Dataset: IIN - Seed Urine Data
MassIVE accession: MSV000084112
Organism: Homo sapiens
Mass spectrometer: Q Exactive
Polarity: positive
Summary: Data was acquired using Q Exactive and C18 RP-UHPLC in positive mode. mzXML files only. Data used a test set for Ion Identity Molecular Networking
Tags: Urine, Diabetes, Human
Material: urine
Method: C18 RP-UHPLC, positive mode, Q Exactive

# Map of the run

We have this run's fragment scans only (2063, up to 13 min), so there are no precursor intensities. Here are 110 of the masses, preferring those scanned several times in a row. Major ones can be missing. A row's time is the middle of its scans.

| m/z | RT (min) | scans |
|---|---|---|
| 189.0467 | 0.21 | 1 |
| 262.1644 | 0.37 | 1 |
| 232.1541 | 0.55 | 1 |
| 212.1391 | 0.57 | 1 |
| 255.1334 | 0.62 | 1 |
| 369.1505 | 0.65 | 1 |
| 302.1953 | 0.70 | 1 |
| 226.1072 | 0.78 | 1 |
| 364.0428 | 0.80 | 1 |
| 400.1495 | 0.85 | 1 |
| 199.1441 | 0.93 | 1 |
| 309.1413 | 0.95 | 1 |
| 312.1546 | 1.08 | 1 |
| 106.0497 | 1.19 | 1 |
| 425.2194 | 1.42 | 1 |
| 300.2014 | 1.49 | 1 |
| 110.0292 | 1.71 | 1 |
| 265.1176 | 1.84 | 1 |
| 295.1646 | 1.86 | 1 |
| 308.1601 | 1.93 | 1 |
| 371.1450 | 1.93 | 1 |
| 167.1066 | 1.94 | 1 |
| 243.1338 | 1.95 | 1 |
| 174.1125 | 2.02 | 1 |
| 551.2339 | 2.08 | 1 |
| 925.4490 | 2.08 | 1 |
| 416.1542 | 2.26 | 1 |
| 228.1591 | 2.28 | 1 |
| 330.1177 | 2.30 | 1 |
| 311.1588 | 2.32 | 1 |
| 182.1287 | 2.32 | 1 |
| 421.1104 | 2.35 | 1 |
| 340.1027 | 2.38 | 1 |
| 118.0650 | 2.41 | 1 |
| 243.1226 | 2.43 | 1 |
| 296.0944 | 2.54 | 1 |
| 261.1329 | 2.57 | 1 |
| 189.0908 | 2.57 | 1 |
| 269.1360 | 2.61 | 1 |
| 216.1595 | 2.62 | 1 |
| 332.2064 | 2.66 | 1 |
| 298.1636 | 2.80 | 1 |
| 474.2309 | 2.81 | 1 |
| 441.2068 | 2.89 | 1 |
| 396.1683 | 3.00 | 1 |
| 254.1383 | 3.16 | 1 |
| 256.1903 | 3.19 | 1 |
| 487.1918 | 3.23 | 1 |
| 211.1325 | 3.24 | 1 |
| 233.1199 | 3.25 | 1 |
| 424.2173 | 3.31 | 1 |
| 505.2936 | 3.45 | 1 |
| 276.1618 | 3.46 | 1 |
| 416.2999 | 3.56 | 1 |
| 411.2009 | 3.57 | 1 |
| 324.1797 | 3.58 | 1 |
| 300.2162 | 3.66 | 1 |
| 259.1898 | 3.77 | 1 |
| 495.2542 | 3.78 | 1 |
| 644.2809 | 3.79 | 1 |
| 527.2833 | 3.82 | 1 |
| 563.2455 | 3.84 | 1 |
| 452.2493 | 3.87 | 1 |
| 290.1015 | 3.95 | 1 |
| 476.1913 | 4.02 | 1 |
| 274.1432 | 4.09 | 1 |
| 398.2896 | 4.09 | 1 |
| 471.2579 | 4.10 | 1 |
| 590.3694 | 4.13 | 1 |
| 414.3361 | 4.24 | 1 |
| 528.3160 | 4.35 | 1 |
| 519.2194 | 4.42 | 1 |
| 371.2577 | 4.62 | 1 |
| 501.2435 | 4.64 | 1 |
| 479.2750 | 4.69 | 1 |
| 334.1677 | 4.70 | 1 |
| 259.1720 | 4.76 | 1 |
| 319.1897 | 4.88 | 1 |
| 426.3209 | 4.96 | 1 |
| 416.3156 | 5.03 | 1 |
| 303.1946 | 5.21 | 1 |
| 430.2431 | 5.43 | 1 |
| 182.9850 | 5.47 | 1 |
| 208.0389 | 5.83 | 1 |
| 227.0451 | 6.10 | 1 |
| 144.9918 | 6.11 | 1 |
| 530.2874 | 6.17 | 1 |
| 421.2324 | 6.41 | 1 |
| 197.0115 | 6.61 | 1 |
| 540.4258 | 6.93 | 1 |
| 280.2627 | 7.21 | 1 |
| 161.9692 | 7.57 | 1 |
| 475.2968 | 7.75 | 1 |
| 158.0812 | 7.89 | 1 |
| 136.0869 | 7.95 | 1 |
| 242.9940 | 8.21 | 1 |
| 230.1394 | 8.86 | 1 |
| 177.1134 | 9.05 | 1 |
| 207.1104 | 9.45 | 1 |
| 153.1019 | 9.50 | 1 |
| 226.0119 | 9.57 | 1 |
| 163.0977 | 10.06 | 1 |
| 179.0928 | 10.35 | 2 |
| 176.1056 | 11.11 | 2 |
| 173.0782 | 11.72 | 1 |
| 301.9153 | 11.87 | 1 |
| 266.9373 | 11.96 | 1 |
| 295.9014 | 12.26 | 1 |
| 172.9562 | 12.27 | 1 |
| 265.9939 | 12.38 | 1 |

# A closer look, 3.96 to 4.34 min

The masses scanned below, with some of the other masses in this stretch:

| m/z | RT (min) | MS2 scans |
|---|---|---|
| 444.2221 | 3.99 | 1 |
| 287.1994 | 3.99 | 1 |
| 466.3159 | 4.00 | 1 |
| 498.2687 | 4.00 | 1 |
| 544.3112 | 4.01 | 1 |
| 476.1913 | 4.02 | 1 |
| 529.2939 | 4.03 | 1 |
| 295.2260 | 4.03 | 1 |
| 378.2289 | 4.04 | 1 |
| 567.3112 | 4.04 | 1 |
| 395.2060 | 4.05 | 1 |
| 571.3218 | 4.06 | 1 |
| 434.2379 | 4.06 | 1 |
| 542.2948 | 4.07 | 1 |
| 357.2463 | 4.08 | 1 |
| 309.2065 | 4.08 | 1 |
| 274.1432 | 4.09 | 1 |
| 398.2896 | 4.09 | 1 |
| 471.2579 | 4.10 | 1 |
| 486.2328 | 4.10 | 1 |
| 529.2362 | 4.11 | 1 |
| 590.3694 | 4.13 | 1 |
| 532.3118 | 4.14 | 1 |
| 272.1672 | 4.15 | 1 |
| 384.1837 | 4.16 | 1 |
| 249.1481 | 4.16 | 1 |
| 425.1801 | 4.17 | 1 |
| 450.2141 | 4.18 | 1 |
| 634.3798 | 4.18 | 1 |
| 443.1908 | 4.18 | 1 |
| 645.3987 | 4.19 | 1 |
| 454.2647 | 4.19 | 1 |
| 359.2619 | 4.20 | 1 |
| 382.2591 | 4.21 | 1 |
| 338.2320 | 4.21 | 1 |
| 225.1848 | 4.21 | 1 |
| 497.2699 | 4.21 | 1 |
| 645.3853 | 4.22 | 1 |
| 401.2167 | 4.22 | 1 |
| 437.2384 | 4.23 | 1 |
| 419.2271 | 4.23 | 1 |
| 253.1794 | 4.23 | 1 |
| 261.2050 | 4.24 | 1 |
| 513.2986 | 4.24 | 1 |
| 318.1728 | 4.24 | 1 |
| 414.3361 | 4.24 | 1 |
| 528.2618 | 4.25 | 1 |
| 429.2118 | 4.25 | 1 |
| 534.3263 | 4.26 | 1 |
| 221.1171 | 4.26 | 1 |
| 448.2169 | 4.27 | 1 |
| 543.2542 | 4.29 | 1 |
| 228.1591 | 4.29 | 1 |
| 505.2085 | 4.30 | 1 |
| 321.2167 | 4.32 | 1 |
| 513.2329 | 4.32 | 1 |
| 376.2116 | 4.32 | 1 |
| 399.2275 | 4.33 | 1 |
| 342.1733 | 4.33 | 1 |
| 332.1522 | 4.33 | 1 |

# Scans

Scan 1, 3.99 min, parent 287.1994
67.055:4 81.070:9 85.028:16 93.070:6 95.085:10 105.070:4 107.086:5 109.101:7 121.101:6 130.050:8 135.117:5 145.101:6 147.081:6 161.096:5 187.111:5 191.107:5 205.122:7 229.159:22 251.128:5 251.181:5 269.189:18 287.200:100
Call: Best ion formula, uncertain: C19H27O2+.
Peak formulas, by exact mass: m/z 67.055 C5H7+; m/z 81.070 C6H9+; m/z 85.028 C4H5O2+; m/z 93.070 C7H9+; m/z 95.085 C7H11+; m/z 105.070 C8H9+; m/z 107.086 C8H11+; m/z 109.101 C8H13+; m/z 121.101 C9H13+; m/z 135.117 C10H15+; m/z 145.101 C11H13+; m/z 147.081 C10H11O+; m/z 161.096 C11H13O+; m/z 187.111 C13H15O+; m/z 191.107 C12H15O2+ loss of C7H12; m/z 205.122 C13H17O2+ loss of C6H10; m/z 229.159 C16H21O+ loss of C3H6O; m/z 269.189 C19H25O+ loss of H2O; m/z 287.200 precursor

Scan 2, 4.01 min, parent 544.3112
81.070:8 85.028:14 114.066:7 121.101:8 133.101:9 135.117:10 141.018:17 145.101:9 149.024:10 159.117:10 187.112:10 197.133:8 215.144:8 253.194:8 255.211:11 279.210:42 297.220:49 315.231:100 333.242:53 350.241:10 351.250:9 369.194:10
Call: C27H46NO10+; most likely C27H42O10 as [M+NH4]+. No structure assigned. Class: Steroids and steroid derivatives.
Peak formulas, by exact mass: m/z 81.070 C6H9+; m/z 85.028 C4H5O2+; m/z 121.101 C9H13+; m/z 133.101 C10H13+; m/z 135.117 C10H15+; m/z 141.018 C6H5O4+; m/z 145.101 C11H13+; m/z 149.024 C8H5O3+; m/z 159.117 C12H15+; m/z 187.112 C13H15O+; m/z 197.133 C15H17+; m/z 215.144 C15H19O+; m/z 253.194 C19H25+; m/z 255.211 C19H27+; m/z 279.210 C21H27+; m/z 297.220 C21H29O+; m/z 315.231 C21H31O2+; m/z 333.242 C21H33O3+

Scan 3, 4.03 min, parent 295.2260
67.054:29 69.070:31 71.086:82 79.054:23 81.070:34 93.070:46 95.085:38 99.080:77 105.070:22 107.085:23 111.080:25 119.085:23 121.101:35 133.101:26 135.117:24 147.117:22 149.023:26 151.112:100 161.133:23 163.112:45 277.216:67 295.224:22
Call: Ion formula C18H31O3+; adduct and structure open.
Peak formulas, by exact mass: m/z 67.054 C5H7+; m/z 69.070 C5H9+; m/z 71.086 C5H11+; m/z 79.054 C6H7+; m/z 81.070 C6H9+; m/z 93.070 C7H9+; m/z 95.085 C7H11+; m/z 99.080 C6H11O+; m/z 105.070 C8H9+; m/z 107.085 C8H11+; m/z 111.080 C7H11O+; m/z 119.085 C9H11+; m/z 121.101 C9H13+; m/z 133.101 C10H13+; m/z 135.117 C10H15+; m/z 147.117 C11H15+; m/z 151.112 C10H15O+; m/z 161.133 C12H17+; m/z 163.112 C11H15O+; m/z 277.216 C18H29O2+ loss of H2O; m/z 295.224 precursor

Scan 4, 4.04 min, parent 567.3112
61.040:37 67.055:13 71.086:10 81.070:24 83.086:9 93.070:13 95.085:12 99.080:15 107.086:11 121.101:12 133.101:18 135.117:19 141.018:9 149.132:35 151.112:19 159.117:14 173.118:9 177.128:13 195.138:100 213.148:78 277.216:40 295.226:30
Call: Tentative formulas, best first: C25H47N2O12+, score 0.72; C37H43O5+, score 0.19. Top candidate: [M+NH4]+ of C25H43NO12. If C25H47N2O12+: fragment formulas: 295.226 C18H31O3+, 277.216 C18H29O2+, 213.148 C12H21O3+, 195.138 C12H19O2+, 177.128 C12H17O+, 173.118 C9H17O3+, 159.117 C12H15+, 151.112 C10H15O+, 149.132 C11H17+, 141.018 C6H5O4+, 135.117 C10H15+, 133.101 C10H13+, 121.101 C9H13+, 107.086 C8H11+, 99.080 C6H11O+, 95.085 C7H11+, 93.070 C7H9+, 83.086 C6H11+, 81.070 C6H9+, 71.086 C5H11+, 67.055 C5H7+.

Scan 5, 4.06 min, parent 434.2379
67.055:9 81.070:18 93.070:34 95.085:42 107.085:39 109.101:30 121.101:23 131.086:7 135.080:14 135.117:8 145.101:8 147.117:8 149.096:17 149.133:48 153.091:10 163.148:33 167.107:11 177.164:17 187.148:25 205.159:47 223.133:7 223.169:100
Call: C20H36NO9+; most likely C20H32O9 as [M+NH4]+. No structure assigned.
Peak formulas, by exact mass: m/z 67.055 C5H7+; m/z 81.070 C6H9+; m/z 93.070 C7H9+; m/z 95.085 C7H11+; m/z 107.085 C8H11+; m/z 109.101 C8H13+; m/z 121.101 C9H13+; m/z 131.086 C10H11+; m/z 135.080 C9H11O+; m/z 135.117 C10H15+; m/z 145.101 C11H13+; m/z 147.117 C11H15+; m/z 149.096 C10H13O+; m/z 149.133 C11H17+; m/z 153.091 C9H13O2+; m/z 163.148 C12H19+; m/z 167.107 C10H15O2+; m/z 177.164 C13H21+; m/z 187.148 C14H19+; m/z 205.159 C14H21O+; m/z 223.133 C13H19O3+; m/z 223.169 C14H23O2+

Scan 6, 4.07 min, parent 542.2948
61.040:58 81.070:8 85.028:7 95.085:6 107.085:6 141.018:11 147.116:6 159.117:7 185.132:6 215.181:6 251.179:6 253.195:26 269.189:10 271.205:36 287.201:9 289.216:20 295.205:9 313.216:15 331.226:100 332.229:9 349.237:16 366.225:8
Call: C27H44NO10+; most likely C27H40O10 as [M+NH4]+. No structure assigned.
Possible structures for C27H40O10 [M+NH4]+ (probability): CC12CC(=O)C3C(CCC4CC(O)CCC43C)C1CCC2C(=O)COC1OC(C(=O)O)C(O)C(O)C1O: 0.07; CC12CC(=O)C3C(CCC4CC(OC5OC(C(=O)O)C(O)C(O)C5O)CCC43C)C1CCC2C(=O)CO: 0.06; something else: 0.87
Peak formulas, by exact mass: m/z 81.070 C6H9+; m/z 85.028 C4H5O2+; m/z 95.085 C7H11+; m/z 107.085 C8H11+; m/z 141.018 C6H5O4+; m/z 147.116 C11H15+; m/z 159.117 C12H15+; m/z 185.132 C14H17+; m/z 251.179 C19H23+; m/z 253.195 C19H25+; m/z 269.189 C19H25O+; m/z 271.205 C19H27O+; m/z 287.201 C19H27O2+; m/z 289.216 C19H29O2+; m/z 295.205 C21H27O+; m/z 313.216 C21H29O2+; m/z 331.226 C21H31O3+; m/z 349.237 C21H33O4+

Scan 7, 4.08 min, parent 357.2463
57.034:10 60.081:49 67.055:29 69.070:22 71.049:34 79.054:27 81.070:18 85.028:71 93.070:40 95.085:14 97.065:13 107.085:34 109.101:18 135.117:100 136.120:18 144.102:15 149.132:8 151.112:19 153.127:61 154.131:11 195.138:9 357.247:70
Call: Low-mass fragments fit 153.127 C10H17O+, 151.112 C10H15O+, 149.132 C11H17+, 144.102 C7H14NO2+, 135.117 C10H15+, 109.101 C8H13+, 107.085 C8H11+, 97.065 C6H9O+, 95.085 C7H11+, 93.070 C7H9+, 85.028 C4H5O2+, 81.070 C6H9+, 79.054 C6H7+, 71.049 C4H7O+, 69.070 C5H9+, 67.055 C5H7+, 60.081 C3H10N+, 57.034 C3H5O+.

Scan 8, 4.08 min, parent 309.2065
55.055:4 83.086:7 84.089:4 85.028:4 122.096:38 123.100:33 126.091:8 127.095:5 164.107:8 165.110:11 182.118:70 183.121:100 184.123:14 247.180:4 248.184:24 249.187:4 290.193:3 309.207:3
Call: Ion formula C18H29O4+; adduct and structure open. A better scan would help confirm this. Some main peaks are unassigned, so the spectrum may be mixed.

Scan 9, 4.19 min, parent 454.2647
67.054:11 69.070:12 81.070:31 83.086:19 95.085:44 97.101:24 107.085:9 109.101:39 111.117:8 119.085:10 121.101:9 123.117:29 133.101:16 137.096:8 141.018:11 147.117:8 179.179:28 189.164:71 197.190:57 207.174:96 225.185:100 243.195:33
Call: C20H40NO10+; most likely C20H36O10 as [M+NH4]+. No structure assigned.
Peak formulas, by exact mass: m/z 67.054 C5H7+; m/z 69.070 C5H9+; m/z 81.070 C6H9+; m/z 83.086 C6H11+; m/z 95.085 C7H11+; m/z 97.101 C7H13+; m/z 107.085 C8H11+; m/z 109.101 C8H13+; m/z 111.117 C8H15+; m/z 119.085 C9H11+; m/z 121.101 C9H13+; m/z 123.117 C9H15+; m/z 133.101 C10H13+; m/z 137.096 C9H13O+; m/z 141.018 C6H5O4+; m/z 147.117 C11H15+; m/z 179.179 C13H23+; m/z 189.164 C14H21+; m/z 197.190 C13H25O+; m/z 207.174 C14H23O+; m/z 225.185 C14H25O2+; m/z 243.195 C14H27O3+

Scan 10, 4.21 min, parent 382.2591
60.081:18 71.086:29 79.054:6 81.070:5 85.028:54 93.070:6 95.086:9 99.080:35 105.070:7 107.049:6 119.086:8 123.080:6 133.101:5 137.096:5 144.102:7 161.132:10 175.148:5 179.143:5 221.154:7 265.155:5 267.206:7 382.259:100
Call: Level 3: CAR 14:3;O | C21H35NO5 | [M+H]+.
Peak formulas, by exact mass: m/z 60.081 C3H10N+; m/z 71.086 C5H11+; m/z 79.054 C6H7+; m/z 81.070 C6H9+; m/z 85.028 C4H5O2+; m/z 93.070 C7H9+; m/z 95.086 C7H11+; m/z 99.080 C6H11O+; m/z 105.070 C8H9+; m/z 107.049 C7H7O+; m/z 119.086 C9H11+; m/z 123.080 C8H11O+; m/z 133.101 C10H13+; m/z 137.096 C9H13O+; m/z 144.102 C7H14NO2+; m/z 161.132 C12H17+; m/z 175.148 C13H19+; m/z 179.143 C12H19O+; m/z 221.154 C14H21O2+; m/z 382.259 precursor

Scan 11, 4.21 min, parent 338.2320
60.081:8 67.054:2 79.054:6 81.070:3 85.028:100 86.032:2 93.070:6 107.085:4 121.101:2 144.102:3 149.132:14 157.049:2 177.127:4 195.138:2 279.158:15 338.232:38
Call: Fragments are those of a acylcarnitine. Mass fits CAR 12:3, C19H31NO4, as [M+H]+.
Peak formulas, by exact mass: m/z 60.081 C3H10N+; m/z 79.054 C6H7+; m/z 85.028 C4H5O2+; m/z 93.070 C7H9+; m/z 149.132 C11H17+; m/z 279.158 C16H23O4+ loss of C3H9N; m/z 338.232 precursor

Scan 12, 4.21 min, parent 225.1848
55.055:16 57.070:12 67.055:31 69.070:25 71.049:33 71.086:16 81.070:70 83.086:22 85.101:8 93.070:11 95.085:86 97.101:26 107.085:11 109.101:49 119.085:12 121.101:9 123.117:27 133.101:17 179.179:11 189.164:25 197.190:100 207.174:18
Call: Ion formula C14H25O2+; adduct and structure open.
Peak formulas, by exact mass: m/z 55.055 C4H7+; m/z 57.070 C4H9+; m/z 67.055 C5H7+; m/z 69.070 C5H9+; m/z 71.049 C4H7O+; m/z 71.086 C5H11+; m/z 81.070 C6H9+; m/z 83.086 C6H11+; m/z 85.101 C6H13+; m/z 93.070 C7H9+; m/z 95.085 C7H11+; m/z 97.101 C7H13+; m/z 107.085 C8H11+; m/z 109.101 C8H13+; m/z 119.085 C9H11+; m/z 121.101 C9H13+; m/z 123.117 C9H15+; m/z 179.179 C13H23+ loss of CH2O2; m/z 189.164 C14H21+ loss of 2 H2O; m/z 197.190 C13H25O+ loss of CO; m/z 207.174 C14H23O+ loss of H2O

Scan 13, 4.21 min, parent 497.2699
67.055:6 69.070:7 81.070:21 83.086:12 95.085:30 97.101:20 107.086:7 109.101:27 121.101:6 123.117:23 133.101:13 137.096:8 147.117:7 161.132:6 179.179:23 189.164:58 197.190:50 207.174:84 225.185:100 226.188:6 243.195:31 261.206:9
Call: Tentative formulas, best first: C21H41N2O11+, score 0.40. Low-mass fragments fit 161.132 C12H17+, 147.117 C11H15+, 137.096 C9H13O+, 133.101 C10H13+, 123.117 C9H15+, 121.101 C9H13+, 109.101 C8H13+, 107.086 C8H11+, 97.101 C7H13+, 95.085 C7H11+, 83.086 C6H11+, 81.070 C6H9+, 69.070 C5H9+, 67.055 C5H7+.

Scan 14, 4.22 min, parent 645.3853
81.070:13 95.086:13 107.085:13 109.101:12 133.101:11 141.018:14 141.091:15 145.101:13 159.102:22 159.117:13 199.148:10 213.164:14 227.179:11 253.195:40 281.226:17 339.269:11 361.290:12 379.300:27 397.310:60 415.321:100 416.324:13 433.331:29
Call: Best ion formula, uncertain: C33H57O12+.
Peak formulas, by exact mass: m/z 81.070 C6H9+; m/z 95.086 C7H11+; m/z 107.085 C8H11+; m/z 109.101 C8H13+; m/z 133.101 C10H13+; m/z 141.018 C6H5O4+; m/z 141.091 C8H13O2+; m/z 145.101 C11H13+; m/z 159.102 C8H15O3+; m/z 159.117 C12H15+; m/z 199.148 C15H19+; m/z 213.164 C16H21+; m/z 227.179 C17H23+; m/z 253.195 C19H25+; m/z 281.226 C21H29+; m/z 339.269 C24H35O+; m/z 415.321 C27H43O3+; m/z 433.331 C27H45O4+

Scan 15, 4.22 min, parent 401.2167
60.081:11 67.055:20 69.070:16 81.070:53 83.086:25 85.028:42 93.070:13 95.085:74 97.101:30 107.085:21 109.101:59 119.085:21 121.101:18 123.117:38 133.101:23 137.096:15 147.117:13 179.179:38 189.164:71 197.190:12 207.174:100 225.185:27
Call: Appears at about the same time as scan 9, and together they fit one molecule, C20H36O10, as [M+NH4]+ there and [M+H-2H2O]+ here. So this ion is probably C20H33O8+.
Peak formulas, by exact mass: m/z 67.055 C5H7+; m/z 69.070 C5H9+; m/z 81.070 C6H9+; m/z 83.086 C6H11+; m/z 85.028 C4H5O2+; m/z 93.070 C7H9+; m/z 95.085 C7H11+; m/z 97.101 C7H13+; m/z 107.085 C8H11+; m/z 109.101 C8H13+; m/z 119.085 C9H11+; m/z 121.101 C9H13+; m/z 123.117 C9H15+; m/z 133.101 C10H13+; m/z 137.096 C9H13O+; m/z 147.117 C11H15+; m/z 179.179 C13H23+; m/z 189.164 C14H21+; m/z 197.190 C13H25O+; m/z 207.174 C14H23O+; m/z 225.185 C14H25O2+

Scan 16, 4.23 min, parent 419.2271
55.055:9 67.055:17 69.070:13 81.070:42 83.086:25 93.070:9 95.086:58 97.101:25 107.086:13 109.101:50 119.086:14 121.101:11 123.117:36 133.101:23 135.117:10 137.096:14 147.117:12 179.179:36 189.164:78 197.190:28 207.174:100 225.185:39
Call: Appears at about the same time as scan 9, and the two masses fit one molecule, C20H36O10, as [M+NH4]+ there and [M+H-H2O]+ here. That would make the ion C20H35O9+.
Peak formulas, by exact mass: m/z 55.055 C4H7+; m/z 67.055 C5H7+; m/z 69.070 C5H9+; m/z 81.070 C6H9+; m/z 83.086 C6H11+; m/z 93.070 C7H9+; m/z 95.086 C7H11+; m/z 97.101 C7H13+; m/z 107.086 C8H11+; m/z 109.101 C8H13+; m/z 119.086 C9H11+; m/z 121.101 C9H13+; m/z 123.117 C9H15+; m/z 133.101 C10H13+; m/z 135.117 C10H15+; m/z 137.096 C9H13O+; m/z 147.117 C11H15+; m/z 179.179 C13H23+; m/z 189.164 C14H21+; m/z 197.190 C13H25O+; m/z 207.174 C14H23O+; m/z 225.185 C14H25O2+

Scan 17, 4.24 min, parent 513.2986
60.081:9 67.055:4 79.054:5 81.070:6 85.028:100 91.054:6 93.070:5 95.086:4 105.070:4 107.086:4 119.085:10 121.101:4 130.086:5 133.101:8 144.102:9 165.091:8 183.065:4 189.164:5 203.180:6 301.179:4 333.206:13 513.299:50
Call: Tentative formulas, best first: C26H45N2O6S+, score 0.61. If C26H45N2O6S+: fragments: 333.206 C20H29O4+, 203.180 C15H23+, 189.164 C14H21+, 165.091 C10H13O2+, 144.102 C7H14NO2+, 133.101 C10H13+, 130.086 C6H12NO2+, 121.101 C9H13+, 119.085 C9H11+, 105.070 C8H9+, 95.086 C7H11+, 93.070 C7H9+, 91.054 C7H7+, 85.028 C4H5O2+, 81.070 C6H9+, 79.054 C6H7+, 67.055 C5H7+, 60.081 C3H10N+.

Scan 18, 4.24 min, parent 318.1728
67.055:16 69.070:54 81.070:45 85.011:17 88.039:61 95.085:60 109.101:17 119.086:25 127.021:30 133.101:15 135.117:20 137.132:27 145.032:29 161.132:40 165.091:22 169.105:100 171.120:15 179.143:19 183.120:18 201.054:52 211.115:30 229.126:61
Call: C15H28NO4S+; most likely C15H27NO4S as [M+H]+. No structure assigned.
Possible structures for C15H27NO4S [M+H]+ (probability): CCCCCCC=CCC(CC(=O)O)SCC(N)C(=O)O (in silico): 0.05; CCCCCCCC1CC(SCC(N)C(=O)O)CC(=O)O1 (in silico): 0.05; something else: 0.90
Peak formulas, by exact mass: m/z 67.055 C5H7+; m/z 69.070 C5H9+; m/z 81.070 C6H9+; m/z 85.011 C4H5S+; m/z 88.039 C3H6NO2+; m/z 95.085 C7H11+; m/z 109.101 C8H13+; m/z 119.086 C9H11+; m/z 127.021 C6H7OS+; m/z 133.101 C10H13+; m/z 135.117 C10H15+; m/z 137.132 C10H17+; m/z 145.032 C6H9O2S+; m/z 161.132 C12H17+; m/z 165.091 C10H13O2+; m/z 169.105 C10H17S+; m/z 171.120 C10H19S+; m/z 179.143 C12H19O+; m/z 183.120 C11H19S+; m/z 211.115 C12H19OS+; m/z 229.126 C12H21O2S+ loss of C3H7NO2

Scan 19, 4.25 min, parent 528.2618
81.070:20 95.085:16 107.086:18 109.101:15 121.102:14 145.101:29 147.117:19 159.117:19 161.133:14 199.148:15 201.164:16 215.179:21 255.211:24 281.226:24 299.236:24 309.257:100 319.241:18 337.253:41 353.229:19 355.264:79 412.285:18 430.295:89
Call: C26H42NO8S+; most likely C26H41NO8S as [M+H]+. No structure assigned.
Possible structures for C26H41NO8S [M+H]+ (probability): CC(CCC(=O)NCC(=O)O)C1CCC2C3CCC4CC(OS(=O)(=O)O)CCC4(C)C3CC(=O)C12C (in silico): 0.12; something else: 0.88
Peak formulas, by exact mass: m/z 81.070 C6H9+; m/z 95.085 C7H11+; m/z 107.086 C8H11+; m/z 109.101 C8H13+; m/z 121.102 C9H13+; m/z 145.101 C11H13+; m/z 147.117 C11H15+; m/z 159.117 C12H15+; m/z 161.133 C12H17+; m/z 199.148 C15H19+; m/z 201.164 C15H21+; m/z 215.179 C16H23+; m/z 255.211 C19H27+; m/z 281.226 C21H29+; m/z 299.236 C21H31O+; m/z 309.257 C23H33+; m/z 319.241 C24H31+; m/z 337.253 C24H33O+; m/z 353.229 C24H33S+; m/z 355.264 C24H35O2+; m/z 430.295 C26H40NO4+ loss of H2O4S

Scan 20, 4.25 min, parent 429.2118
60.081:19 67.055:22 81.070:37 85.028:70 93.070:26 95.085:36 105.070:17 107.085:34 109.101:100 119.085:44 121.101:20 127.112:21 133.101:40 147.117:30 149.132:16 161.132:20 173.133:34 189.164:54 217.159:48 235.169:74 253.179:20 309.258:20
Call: C21H33O9+; most likely C21H32O9 as [M+H]+. No structure assigned.
Peak formulas, by exact mass: m/z 67.055 C5H7+; m/z 81.070 C6H9+; m/z 85.028 C4H5O2+; m/z 93.070 C7H9+; m/z 95.085 C7H11+; m/z 105.070 C8H9+; m/z 107.085 C8H11+; m/z 109.101 C8H13+; m/z 119.085 C9H11+; m/z 121.101 C9H13+; m/z 127.112 C8H15O+; m/z 133.101 C10H13+; m/z 147.117 C11H15+; m/z 149.132 C11H17+; m/z 161.132 C12H17+; m/z 173.133 C13H17+; m/z 189.164 C14H21+; m/z 217.159 C15H21O+; m/z 235.169 C15H23O2+; m/z 253.179 C15H25O3+

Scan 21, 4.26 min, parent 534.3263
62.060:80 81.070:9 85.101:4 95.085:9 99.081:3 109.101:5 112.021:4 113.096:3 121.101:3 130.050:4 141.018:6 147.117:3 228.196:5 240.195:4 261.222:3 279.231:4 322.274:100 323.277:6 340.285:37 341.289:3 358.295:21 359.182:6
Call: C26H48NO10+; most likely C26H47NO10 as [M+H]+. No structure assigned.
Peak formulas, by exact mass: m/z 62.060 C2H8NO+; m/z 81.070 C6H9+; m/z 95.085 C7H11+; m/z 109.101 C8H13+; m/z 141.018 C6H5O4+; m/z 228.196 C13H26NO2+; m/z 240.195 C14H26NO2+; m/z 279.231 C18H31O2+; m/z 322.274 C20H36NO2+; m/z 340.285 C20H38NO3+; m/z 358.295 C20H40NO4+

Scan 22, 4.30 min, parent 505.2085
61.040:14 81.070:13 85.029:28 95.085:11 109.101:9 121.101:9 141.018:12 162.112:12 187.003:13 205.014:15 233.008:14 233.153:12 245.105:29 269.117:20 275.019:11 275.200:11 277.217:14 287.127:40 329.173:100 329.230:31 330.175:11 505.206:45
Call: Low-mass fragments fit 162.112 C7H16NO3+, 141.018 C6H5O4+, 121.101 C9H13+, 109.101 C8H13+, 95.085 C7H11+, 85.029 C4H5O2+, 81.070 C6H9+.

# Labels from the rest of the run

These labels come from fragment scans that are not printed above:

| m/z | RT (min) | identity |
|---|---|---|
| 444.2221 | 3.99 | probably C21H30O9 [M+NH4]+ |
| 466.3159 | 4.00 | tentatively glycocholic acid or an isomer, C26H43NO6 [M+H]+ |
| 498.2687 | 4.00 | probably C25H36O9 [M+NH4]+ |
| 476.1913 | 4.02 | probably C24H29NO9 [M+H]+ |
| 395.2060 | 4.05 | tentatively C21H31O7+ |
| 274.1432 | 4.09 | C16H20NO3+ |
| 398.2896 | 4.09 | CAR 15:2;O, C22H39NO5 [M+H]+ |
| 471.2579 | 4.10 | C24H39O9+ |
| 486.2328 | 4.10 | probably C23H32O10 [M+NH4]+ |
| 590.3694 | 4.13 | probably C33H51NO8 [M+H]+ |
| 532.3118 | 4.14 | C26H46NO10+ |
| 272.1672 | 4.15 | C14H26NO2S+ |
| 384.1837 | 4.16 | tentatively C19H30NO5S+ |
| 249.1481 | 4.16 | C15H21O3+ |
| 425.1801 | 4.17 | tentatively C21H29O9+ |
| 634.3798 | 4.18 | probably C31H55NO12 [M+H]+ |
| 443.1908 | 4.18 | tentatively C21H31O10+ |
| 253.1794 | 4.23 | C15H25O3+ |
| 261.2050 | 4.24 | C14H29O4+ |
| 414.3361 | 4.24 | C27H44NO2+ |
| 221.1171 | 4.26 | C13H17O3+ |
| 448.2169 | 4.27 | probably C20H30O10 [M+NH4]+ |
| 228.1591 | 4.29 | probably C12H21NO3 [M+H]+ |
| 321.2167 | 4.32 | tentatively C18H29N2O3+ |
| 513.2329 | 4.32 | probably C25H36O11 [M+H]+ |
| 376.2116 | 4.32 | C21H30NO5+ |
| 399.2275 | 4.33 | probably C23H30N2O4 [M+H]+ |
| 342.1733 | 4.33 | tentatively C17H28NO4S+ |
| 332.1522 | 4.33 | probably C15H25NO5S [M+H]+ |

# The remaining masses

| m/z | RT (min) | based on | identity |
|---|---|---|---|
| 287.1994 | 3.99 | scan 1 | tentatively C19H27O2+ |
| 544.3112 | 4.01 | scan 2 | probably C27H42O10 [M+NH4]+ |
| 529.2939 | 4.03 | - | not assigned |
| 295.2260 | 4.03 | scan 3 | C18H31O3+ |
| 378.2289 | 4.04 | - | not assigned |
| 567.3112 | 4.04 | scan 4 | not assigned |
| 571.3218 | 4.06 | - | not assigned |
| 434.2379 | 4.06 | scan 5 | probably C20H32O9 [M+NH4]+ |
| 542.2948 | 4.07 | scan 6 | probably C27H40O10 [M+NH4]+ |
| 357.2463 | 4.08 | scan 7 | not assigned |
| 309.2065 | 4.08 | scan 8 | probably C18H29O4+ (the spectrum may be mixed) |
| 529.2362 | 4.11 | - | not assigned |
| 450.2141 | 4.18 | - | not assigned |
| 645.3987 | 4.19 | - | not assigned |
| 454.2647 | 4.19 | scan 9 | probably C20H36O10 [M+NH4]+ |
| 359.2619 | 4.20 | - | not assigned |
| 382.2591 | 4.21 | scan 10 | CAR 14:3;O, C21H35NO5 [M+H]+ |
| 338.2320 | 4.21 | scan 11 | CAR 12:3, C19H31NO4 [M+H]+ |
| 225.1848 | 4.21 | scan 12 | C14H25O2+ |
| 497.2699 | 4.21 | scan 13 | not assigned |
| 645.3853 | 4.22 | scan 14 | tentatively C33H57O12+ |
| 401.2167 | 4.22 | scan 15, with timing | probably [M+H-2H2O]+ of the molecule that gives 454.2647 (C20H36O10) |
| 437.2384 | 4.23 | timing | probably [M+H]+ of the molecule that gives 454.2647 (C20H36O10) |
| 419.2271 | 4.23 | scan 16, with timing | probably [M+H-H2O]+ of the molecule that gives 454.2647 (C20H36O10) |
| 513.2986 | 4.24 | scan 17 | not assigned |
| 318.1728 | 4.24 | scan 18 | probably C15H27NO4S [M+H]+ |
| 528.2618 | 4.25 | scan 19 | probably C26H41NO8S [M+H]+ |
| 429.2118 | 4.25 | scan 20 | probably C21H32O9 [M+H]+ |
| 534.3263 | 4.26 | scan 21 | probably C26H47NO10 [M+H]+ |
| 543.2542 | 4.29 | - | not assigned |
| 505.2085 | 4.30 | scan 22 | not assigned |

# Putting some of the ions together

- At 4.19 min, 4 masses probably come from one molecule, C20H36O10: 454.2647 [M+NH4]+, 437.2384 [M+H]+, 419.2271 [M+H-H2O]+ and 401.2167 [M+H-2H2O]+.